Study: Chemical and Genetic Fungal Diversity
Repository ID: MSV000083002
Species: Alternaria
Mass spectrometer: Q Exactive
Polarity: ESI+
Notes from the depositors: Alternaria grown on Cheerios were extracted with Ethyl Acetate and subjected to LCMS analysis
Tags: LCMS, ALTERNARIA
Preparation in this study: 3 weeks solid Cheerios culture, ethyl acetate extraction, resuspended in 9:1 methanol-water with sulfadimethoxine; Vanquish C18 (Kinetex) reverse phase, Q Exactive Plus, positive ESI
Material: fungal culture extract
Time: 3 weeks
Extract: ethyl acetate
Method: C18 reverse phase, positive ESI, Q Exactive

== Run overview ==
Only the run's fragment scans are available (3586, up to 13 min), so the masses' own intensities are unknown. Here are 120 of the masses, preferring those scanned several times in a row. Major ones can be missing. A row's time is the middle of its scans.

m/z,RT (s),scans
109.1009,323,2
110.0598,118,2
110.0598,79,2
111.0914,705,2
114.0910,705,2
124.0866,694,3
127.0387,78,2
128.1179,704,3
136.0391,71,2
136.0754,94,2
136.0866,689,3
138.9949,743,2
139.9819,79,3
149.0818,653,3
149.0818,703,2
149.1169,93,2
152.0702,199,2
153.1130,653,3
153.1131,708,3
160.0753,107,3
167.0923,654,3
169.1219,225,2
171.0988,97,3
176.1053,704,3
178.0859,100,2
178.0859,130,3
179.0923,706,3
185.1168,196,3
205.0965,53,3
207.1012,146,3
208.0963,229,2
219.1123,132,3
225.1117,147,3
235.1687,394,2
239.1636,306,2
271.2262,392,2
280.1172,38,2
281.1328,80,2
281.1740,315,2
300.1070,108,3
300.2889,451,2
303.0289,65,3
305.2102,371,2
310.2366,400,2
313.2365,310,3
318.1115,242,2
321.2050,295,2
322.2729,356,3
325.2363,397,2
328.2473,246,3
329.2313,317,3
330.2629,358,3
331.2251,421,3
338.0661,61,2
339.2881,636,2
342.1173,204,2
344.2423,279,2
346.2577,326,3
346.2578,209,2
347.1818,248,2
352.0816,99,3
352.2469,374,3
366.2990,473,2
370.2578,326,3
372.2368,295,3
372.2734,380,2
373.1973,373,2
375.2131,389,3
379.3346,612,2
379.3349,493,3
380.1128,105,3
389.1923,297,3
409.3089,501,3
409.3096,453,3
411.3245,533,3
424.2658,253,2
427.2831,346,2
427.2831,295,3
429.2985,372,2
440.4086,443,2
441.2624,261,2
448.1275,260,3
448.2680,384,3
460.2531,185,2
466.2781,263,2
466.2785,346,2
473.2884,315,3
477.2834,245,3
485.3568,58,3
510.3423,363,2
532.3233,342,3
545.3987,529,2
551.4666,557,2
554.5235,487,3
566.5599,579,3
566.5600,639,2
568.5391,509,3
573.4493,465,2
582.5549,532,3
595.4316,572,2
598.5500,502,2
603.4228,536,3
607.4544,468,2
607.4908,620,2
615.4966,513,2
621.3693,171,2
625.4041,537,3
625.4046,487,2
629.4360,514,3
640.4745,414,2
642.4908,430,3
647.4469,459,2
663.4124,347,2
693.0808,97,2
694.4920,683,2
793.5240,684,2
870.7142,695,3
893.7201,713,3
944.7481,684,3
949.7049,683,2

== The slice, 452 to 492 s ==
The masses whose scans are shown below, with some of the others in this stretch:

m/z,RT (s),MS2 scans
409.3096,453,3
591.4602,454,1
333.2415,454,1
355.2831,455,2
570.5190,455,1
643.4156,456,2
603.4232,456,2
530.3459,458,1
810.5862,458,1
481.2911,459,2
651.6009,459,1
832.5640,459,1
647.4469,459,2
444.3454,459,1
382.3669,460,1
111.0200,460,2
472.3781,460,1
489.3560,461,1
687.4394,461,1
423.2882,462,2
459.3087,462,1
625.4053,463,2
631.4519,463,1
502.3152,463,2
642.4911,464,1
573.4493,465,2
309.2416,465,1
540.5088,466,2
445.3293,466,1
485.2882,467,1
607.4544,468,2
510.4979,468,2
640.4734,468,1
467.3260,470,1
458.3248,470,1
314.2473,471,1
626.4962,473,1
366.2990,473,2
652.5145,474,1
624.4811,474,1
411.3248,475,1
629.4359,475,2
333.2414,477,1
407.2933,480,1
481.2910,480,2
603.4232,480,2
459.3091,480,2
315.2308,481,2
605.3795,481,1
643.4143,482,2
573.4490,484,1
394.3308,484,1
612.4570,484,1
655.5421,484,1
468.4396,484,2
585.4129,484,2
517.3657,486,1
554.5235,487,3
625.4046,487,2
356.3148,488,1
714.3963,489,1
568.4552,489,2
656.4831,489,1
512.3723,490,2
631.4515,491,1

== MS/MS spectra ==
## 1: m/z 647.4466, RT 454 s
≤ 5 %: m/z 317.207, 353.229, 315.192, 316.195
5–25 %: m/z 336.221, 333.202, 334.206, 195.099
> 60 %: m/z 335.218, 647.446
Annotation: Best ion formula, uncertain: C36H64NaO8+. (p = 0.80).
Peaks: 195.099: C9H16NaO3+; 333.202: C18H30NaO4+; 335.218: C18H32NaO4+; 647.446: precursor

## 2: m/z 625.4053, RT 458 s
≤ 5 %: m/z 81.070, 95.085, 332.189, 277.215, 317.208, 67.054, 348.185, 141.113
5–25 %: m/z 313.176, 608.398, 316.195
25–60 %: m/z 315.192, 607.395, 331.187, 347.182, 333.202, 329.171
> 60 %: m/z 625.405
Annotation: Likely formula C36H58O7 ([M+Na]+, ion C36H58NaO7+). (p = 0.75).
Peaks: 67.054: C5H7+; 81.070: C6H9+; 95.085: C7H11+; 277.215: C18H29O2+; 313.176: C18H26NaO3+; 315.192: C18H28NaO3+; 317.208: C18H30NaO3+; 329.171: C18H26NaO4+; 331.187: C18H28NaO4+; 333.202: C18H30NaO4+; 347.182: C18H28NaO5+; 607.395: C36H56NaO6+ (loss of H2O); 625.405: precursor

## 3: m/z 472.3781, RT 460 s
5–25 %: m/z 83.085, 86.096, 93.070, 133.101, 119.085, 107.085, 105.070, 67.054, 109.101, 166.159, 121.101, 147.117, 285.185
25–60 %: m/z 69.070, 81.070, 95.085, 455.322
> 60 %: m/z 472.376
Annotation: The ion is C30H50NO3+. This scan alone may not settle the call. (p = 0.93).
Peaks: 67.054: C5H7+; 69.070: C5H9+; 81.070: C6H9+; 83.085: C6H11+; 93.070: C7H9+; 95.085: C7H11+; 105.070: C8H9+; 107.085: C8H11+; 109.101: C8H13+; 119.085: C9H11+; 147.117: C11H15+; 166.159: C11H20N+; 285.185: C19H25O2+; 472.376: precursor

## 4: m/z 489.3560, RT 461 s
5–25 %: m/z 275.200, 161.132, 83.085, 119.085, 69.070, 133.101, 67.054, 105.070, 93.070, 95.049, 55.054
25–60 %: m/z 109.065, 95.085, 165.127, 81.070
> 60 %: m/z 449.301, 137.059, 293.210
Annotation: The ion is C30H49O5+. (p = 0.98).
Peaks: 55.054: C4H7+; 67.054: C5H7+; 69.070: C5H9+; 81.070: C6H9+; 83.085: C6H11+; 93.070: C7H9+; 95.049: C6H7O+; 95.085: C7H11+; 105.070: C8H9+; 109.065: C7H9O+; 119.085: C9H11+; 137.059: C8H9O2+; 161.132: C12H17+; 165.127: C11H17O+; 275.200: C18H27O2+; 293.210: C18H29O3+

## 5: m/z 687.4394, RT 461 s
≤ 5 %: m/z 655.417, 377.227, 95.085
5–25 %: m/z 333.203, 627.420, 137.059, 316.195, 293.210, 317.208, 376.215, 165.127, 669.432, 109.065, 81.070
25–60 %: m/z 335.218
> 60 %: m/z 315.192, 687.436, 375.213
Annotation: Mass differences fit C2H4O2 to 627.420. Low-mass fragments fit 165.127 C11H17O+, 137.059 C8H9O2+, 109.065 C7H9O+, 81.070 C6H9+. Formula: undetermined. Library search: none.

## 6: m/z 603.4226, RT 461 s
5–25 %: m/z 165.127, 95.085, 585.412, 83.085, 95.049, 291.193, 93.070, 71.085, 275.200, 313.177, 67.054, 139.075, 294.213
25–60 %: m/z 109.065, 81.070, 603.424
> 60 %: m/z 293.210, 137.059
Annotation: Best ion formula, uncertain: C36H59O7+. (p = 0.77).
Peaks: 67.054: C5H7+; 71.085: C5H11+; 81.070: C6H9+; 83.085: C6H11+; 93.070: C7H9+; 95.049: C6H7O+; 95.085: C7H11+; 109.065: C7H9O+; 137.059: C8H9O2+; 139.075: C8H11O2+; 165.127: C11H17O+; 275.200: C18H27O2+; 293.210: C18H29O3+; 585.412: C36H57O6+ (loss of H2O); 603.424: precursor

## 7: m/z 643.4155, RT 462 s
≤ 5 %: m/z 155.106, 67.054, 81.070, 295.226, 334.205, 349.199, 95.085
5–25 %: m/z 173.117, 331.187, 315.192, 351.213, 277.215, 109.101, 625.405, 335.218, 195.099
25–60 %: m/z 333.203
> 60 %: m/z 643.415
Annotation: Best ion formula, uncertain: C36H60NaO8+. This scan alone may not settle the call. (p = 0.79).
Peaks: 67.054: C5H7+; 81.070: C6H9+; 95.085: C7H11+; 109.101: C8H13+; 155.106: C9H15O2+; 173.117: C9H17O3+; 195.099: C9H16NaO3+; 277.215: C18H29O2+; 295.226: C18H31O3+; 315.192: C18H28NaO3+; 331.187: C18H28NaO4+; 333.203: C18H30NaO4+; 335.218: C18H32NaO4+; 351.213: C18H32NaO5+; 625.405: C36H58NaO7+ (loss of H2O); 643.415: precursor

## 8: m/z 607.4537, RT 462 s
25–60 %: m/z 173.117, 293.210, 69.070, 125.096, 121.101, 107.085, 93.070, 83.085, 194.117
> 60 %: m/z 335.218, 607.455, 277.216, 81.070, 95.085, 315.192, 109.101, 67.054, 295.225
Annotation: Best ion formula, uncertain: C36H63O7+. Another ion of the same compound would help confirm this. (p = 0.63).
Peaks: 67.054: C5H7+; 69.070: C5H9+; 81.070: C6H9+; 83.085: C6H11+; 93.070: C7H9+; 95.085: C7H11+; 107.085: C8H11+; 109.101: C8H13+; 125.096: C8H13O+; 173.117: C9H17O3+; 277.216: C18H29O2+; 293.210: C18H29O3+; 607.455: precursor

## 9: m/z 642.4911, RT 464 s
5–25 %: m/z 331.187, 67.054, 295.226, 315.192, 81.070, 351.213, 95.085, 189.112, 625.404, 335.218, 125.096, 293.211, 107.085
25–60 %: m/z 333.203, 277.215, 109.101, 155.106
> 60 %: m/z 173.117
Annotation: Best ion formula, uncertain: C36H68NO8+. Another ion of the same compound would help confirm this. (p = 0.79).
Peaks: 67.054: C5H7+; 81.070: C6H9+; 95.085: C7H11+; 107.085: C8H11+; 109.101: C8H13+; 125.096: C8H13O+; 155.106: C9H15O2+; 173.117: C9H17O3+; 189.112: C9H17O4+; 277.215: C18H29O2+; 293.211: C18H29O3+; 295.226: C18H31O3+

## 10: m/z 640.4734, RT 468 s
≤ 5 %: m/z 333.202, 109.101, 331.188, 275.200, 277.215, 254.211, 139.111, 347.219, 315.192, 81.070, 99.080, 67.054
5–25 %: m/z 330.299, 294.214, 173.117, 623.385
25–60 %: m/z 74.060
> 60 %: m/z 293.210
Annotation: Low-mass fragments fit 173.117 C9H17O3+, 74.060 C3H8NO+. Candidate ion formulas, none certain: C34H67NNaO8+, score 0.10. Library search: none.

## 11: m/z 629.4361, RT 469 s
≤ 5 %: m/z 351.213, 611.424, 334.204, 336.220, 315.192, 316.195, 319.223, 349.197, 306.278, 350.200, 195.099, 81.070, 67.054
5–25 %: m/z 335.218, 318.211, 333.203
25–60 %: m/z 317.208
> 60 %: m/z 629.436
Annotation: Best ion formula, uncertain: C36H62NaO7+. (p = 0.56).
Peaks: 315.192: C18H28NaO3+; 317.208: C18H30NaO3+; 333.203: C18H30NaO4+; 335.218: C18H32NaO4+; 351.213: C18H32NaO5+; 629.436: precursor

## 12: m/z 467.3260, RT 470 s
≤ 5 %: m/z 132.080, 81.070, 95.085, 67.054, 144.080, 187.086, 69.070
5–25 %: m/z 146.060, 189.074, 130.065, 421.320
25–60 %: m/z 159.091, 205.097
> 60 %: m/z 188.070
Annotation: Tentatively the lipid FA 18:2 amide of tryptophan (C29H42N2O3, [M+H]+). (p = 0.70).
Peaks: 130.065: C9H8N+; 146.060: C9H8NO+; 159.091: C10H11N2+; 188.070: C11H10NO2+; 205.097: C11H13N2O2+; 421.320: C28H41N2O+ (loss of CH2O2)

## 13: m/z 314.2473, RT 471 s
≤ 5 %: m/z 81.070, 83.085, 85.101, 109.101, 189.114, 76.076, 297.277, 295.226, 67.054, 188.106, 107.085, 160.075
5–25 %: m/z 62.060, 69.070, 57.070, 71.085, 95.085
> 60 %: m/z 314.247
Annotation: Candidate ion formulas, none certain: C21H32NO+, score 0.82. If C21H32NO+: fragment formulas: 188.106 C12H14NO+, 160.075 C10H10NO+, 109.101 C8H13+, 107.085 C8H11+, 95.085 C7H11+, 85.101 C6H13+, 83.085 C6H11+, 81.070 C6H9+, 76.076 C3H10NO+, 71.085 C5H11+, 69.070 C5H9+, 67.054 C5H7+, 62.060 C2H8NO+, 57.070 C4H9+. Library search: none.

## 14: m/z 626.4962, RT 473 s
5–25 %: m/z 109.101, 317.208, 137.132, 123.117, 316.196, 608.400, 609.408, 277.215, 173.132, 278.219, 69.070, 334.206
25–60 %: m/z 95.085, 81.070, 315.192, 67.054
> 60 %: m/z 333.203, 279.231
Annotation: Likely formula C36H64O7 ([M+NH4]+, ion C36H68NO7+). This scan alone may not settle the call. (p = 0.87).
Peaks: 67.054: C5H7+; 69.070: C5H9+; 81.070: C6H9+; 95.085: C7H11+; 109.101: C8H13+; 123.117: C9H15+; 137.132: C10H17+; 173.132: C13H17+; 277.215: C18H29O2+; 279.231: C18H31O2+

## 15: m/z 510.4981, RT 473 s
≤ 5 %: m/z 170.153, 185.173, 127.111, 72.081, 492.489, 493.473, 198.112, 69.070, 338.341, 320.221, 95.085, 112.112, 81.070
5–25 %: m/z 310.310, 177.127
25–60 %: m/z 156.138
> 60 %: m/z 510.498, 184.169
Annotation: Likely formula C31H63N3O2 ([M+H]+, ion C31H64N3O2+). (p = 0.73). Likely class: Fatty Acyls.
Peaks: 72.081: C4H10N+; 127.111: C8H15O+; 156.138: C9H18NO+; 170.153: C10H20NO+; 177.127: C12H17O+; 184.169: C11H22NO+; 310.310: C20H40NO+; 492.489: C31H62N3O+ (loss of H2O); 510.498: precursor

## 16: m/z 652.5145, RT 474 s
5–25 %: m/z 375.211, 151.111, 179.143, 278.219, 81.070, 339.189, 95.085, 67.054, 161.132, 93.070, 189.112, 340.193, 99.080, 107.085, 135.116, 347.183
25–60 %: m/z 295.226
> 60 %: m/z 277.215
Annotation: Low-mass fragments fit 161.132 C12H17+, 151.111 C10H15O+, 135.116 C10H15+, 107.085 C8H11+, 99.080 C6H11O+, 95.085 C7H11+, 93.070 C7H9+, 81.070 C6H9+, 67.054 C5H7+. Formula: undetermined. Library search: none.

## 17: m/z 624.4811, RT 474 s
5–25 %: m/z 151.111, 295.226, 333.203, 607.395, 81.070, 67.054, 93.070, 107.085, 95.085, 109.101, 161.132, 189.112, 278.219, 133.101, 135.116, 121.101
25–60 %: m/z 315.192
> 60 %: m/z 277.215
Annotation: Likely formula C36H62O7 ([M+NH4]+, ion C36H66NO7+). Another ion of the same compound would help confirm this. (p = 0.71).
Peaks: 67.054: C5H7+; 81.070: C6H9+; 93.070: C7H9+; 95.085: C7H11+; 107.085: C8H11+; 109.101: C8H13+; 135.116: C10H15+; 151.111: C10H15O+; 161.132: C12H17+; 189.112: C9H17O4+; 277.215: C18H29O2+; 295.226: C18H31O3+

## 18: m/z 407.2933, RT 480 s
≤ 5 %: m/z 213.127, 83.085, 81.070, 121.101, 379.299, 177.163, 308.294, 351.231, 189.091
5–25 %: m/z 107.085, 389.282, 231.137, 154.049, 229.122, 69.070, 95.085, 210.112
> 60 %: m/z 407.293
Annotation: Best ion formula, uncertain: C28H39O2+. (p = 0.78).
Peaks: 69.070: C5H9+; 81.070: C6H9+; 83.085: C6H11+; 95.085: C7H11+; 107.085: C8H11+; 177.163: C13H21+; 189.091: C12H13O2+; 213.127: C15H17O+; 229.122: C15H17O2+; 231.137: C15H19O2+; 351.231: C24H31O2+ (loss of C4H8); 379.299: C27H39O+ (loss of CO); 407.293: precursor

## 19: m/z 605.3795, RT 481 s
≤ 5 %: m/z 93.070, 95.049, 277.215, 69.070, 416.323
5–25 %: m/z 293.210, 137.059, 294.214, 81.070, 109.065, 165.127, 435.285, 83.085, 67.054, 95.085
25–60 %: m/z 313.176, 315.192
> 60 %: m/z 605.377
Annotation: Low-mass fragments fit 165.127 C11H17O+, 137.059 C8H9O2+, 109.065 C7H9O+, 95.085 C7H11+, 95.049 C6H7O+, 93.070 C7H9+, 83.085 C6H11+, 81.070 C6H9+, 69.070 C5H9+, 67.054 C5H7+. Candidate ion formulas, none certain: C36H54NaO6+, score 0.09. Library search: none.

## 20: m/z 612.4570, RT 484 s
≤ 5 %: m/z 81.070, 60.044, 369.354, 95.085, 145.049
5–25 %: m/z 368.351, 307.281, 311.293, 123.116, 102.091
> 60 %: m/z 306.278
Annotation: Low-mass fragments fit 123.116 C9H15+, 102.091 C5H12NO+. Formula: undetermined. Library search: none.

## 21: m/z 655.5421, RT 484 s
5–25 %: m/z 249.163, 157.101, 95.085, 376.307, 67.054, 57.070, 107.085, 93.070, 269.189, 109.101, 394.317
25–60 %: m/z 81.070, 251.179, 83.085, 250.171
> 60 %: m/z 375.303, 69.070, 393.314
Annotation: Candidate ion formulas, none certain: C46H71O2+, score 0.72. If C46H71O2+: peaks explained: 393.314 C28H41O+, 375.303 C28H39+, 269.189 C19H25O+, 251.179 C19H23+, 249.163 C19H21+, 157.101 C12H13+, 109.101 C8H13+, 107.085 C8H11+, 95.085 C7H11+, 93.070 C7H9+, 83.085 C6H11+, 81.070 C6H9+, 69.070 C5H9+, 67.054 C5H7+, 57.070 C4H9+. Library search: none.

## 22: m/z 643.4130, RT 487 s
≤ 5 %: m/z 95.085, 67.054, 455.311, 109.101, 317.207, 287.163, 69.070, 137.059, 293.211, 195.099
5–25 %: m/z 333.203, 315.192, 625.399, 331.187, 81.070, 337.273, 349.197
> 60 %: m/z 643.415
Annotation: Low-mass fragments fit 137.059 C8H9O2+, 109.101 C8H13+, 95.085 C7H11+, 81.070 C6H9+, 69.070 C5H9+, 67.054 C5H7+. Formula: undetermined. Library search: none.

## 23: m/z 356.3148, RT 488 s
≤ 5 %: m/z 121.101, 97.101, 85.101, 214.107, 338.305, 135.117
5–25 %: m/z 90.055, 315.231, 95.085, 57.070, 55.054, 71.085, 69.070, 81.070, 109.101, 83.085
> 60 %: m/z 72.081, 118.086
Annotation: Likely formula C21H41NO3 ([M+H]+, ion C21H42NO3+). (p = 0.95). Likely class: Carboxylic acids and derivatives.
Peaks: 55.054: C4H7+; 57.070: C4H9+; 69.070: C5H9+; 71.085: C5H11+; 72.081: C4H10N+; 81.070: C6H9+; 83.085: C6H11+; 85.101: C6H13+; 90.055: C3H8NO2+; 95.085: C7H11+; 97.101: C7H13+; 109.101: C8H13+; 118.086: C5H12NO2+

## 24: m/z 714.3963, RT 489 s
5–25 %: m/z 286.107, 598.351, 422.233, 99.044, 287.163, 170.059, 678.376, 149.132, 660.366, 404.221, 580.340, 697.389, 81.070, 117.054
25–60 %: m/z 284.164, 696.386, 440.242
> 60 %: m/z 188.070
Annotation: Mass differences fit H2O to 696.386, 2 H2O to 678.376, 3 H2O to 660.366. Low-mass fragments fit 149.132 C11H17+, 117.054 C5H9O3+, 99.044 C5H7O2+, 81.070 C6H9+. Candidate ion formulas, none certain: C43H56NO8+, score 0.28. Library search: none.

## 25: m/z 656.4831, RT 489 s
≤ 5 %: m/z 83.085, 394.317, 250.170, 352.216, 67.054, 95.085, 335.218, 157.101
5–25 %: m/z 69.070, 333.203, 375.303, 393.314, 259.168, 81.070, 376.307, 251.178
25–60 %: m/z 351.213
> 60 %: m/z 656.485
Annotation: Low-mass fragments fit 157.101 C12H13+, 95.085 C7H11+, 83.085 C6H11+, 81.070 C6H9+, 69.070 C5H9+, 67.054 C5H7+. Formula: undetermined. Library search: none.

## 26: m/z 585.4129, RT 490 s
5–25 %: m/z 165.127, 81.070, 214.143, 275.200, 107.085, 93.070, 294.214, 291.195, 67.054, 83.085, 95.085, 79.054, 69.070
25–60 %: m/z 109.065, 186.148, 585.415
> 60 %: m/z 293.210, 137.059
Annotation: Best ion formula, uncertain: C36H57O6+. (p = 0.63).
Peaks: 67.054: C5H7+; 69.070: C5H9+; 79.054: C6H7+; 81.070: C6H9+; 83.085: C6H11+; 93.070: C7H9+; 95.085: C7H11+; 107.085: C8H11+; 109.065: C7H9O+; 137.059: C8H9O2+; 165.127: C11H17O+; 275.200: C18H27O2+; 291.195: C18H27O3+; 293.210: C18H29O3+; 585.415: precursor

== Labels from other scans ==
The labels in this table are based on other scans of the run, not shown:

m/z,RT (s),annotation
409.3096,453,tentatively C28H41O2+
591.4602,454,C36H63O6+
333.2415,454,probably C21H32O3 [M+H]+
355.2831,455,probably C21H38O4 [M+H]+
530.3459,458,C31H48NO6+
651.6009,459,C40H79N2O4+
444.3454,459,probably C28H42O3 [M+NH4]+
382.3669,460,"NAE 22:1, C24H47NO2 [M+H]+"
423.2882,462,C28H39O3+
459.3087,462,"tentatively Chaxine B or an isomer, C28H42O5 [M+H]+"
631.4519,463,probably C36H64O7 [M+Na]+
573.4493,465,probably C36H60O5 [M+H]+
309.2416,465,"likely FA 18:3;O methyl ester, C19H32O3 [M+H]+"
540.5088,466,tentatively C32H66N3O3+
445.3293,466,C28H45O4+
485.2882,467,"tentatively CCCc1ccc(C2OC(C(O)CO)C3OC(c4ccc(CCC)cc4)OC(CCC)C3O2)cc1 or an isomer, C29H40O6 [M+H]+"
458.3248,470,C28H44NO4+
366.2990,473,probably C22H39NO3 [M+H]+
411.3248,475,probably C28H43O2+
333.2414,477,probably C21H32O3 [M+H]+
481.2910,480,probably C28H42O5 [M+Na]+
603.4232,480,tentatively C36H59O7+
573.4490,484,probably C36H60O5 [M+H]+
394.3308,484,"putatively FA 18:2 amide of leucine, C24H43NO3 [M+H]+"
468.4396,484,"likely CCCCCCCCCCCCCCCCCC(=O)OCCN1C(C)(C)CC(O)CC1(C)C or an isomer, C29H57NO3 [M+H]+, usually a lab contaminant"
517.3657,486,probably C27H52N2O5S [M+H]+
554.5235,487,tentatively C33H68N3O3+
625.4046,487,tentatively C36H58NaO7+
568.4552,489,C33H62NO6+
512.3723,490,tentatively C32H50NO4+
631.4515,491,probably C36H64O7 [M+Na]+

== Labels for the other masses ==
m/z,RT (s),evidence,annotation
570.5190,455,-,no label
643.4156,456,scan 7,tentatively C36H60NaO8+
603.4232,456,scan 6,tentatively C36H59O7+
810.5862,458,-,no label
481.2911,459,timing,probably [M+Na]+ of the molecule that gives 459.3087 (tentatively Chaxine B or an isomer)
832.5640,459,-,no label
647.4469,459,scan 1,tentatively C36H64NaO8+
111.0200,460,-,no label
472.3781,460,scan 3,probably C30H50NO3+
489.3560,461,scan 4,C30H49O5+
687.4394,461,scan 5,no label
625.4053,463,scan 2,probably C36H58O7 [M+Na]+
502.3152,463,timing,probably [M+NH4]+ of the molecule that gives 485.2882 (C29H40O6)
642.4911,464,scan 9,tentatively C36H68NO8+
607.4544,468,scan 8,tentatively C36H63O7+
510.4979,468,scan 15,probably C31H63N3O2 [M+H]+
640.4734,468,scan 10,no label
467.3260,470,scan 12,"tentatively FA 18:2 amide of tryptophan, C29H42N2O3 [M+H]+"
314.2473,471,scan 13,no label
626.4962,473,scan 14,probably C36H64O7 [M+NH4]+
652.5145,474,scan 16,no label
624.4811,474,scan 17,probably C36H62O7 [M+NH4]+
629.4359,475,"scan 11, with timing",probably [M+Na]+ of the molecule that gives 624.4811 (C36H62O7)
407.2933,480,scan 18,tentatively C28H39O2+
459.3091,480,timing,probably [M+H]+ of the molecule that gives 481.2910 (C28H42O5)
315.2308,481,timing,probably [M+H-H2O]+ of the molecule that gives 333.2414 (C21H32O3)
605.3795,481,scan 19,no label
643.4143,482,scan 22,no label
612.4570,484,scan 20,no label
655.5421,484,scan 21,no label
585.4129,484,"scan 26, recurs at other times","tentatively C36H57O6+ (perhaps background, or a peak's tail)"
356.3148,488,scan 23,probably C21H41NO3 [M+H]+
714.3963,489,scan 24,no label
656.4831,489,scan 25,no label

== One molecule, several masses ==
- At 462 s, 2 masses probably come from one molecule, tentatively Chaxine B or an isomer (C28H42O5): 459.3087 [M+H]+ and 481.2911 [M+Na]+.
- At 467 s, 2 masses probably come from one molecule, tentatively CCCc1ccc(C2OC(C(O)CO)C3OC(c4ccc(CCC)cc4)OC(CCC)C3O2)cc1 or an isomer (C29H40O6): 485.2882 [M+H]+ and 502.3152 [M+NH4]+.
- At 474 s, 2 masses probably come from one molecule, C36H62O7: 624.4811 [M+NH4]+ and 629.4359 [M+Na]+.
- At 477 s, 2 masses probably come from one molecule, C21H32O3: 333.2414 [M+H]+ and 315.2308 [M+H-H2O]+.
- At 480 s, 2 masses probably come from one molecule, C28H42O5: 481.2910 [M+Na]+ and 459.3091 [M+H]+.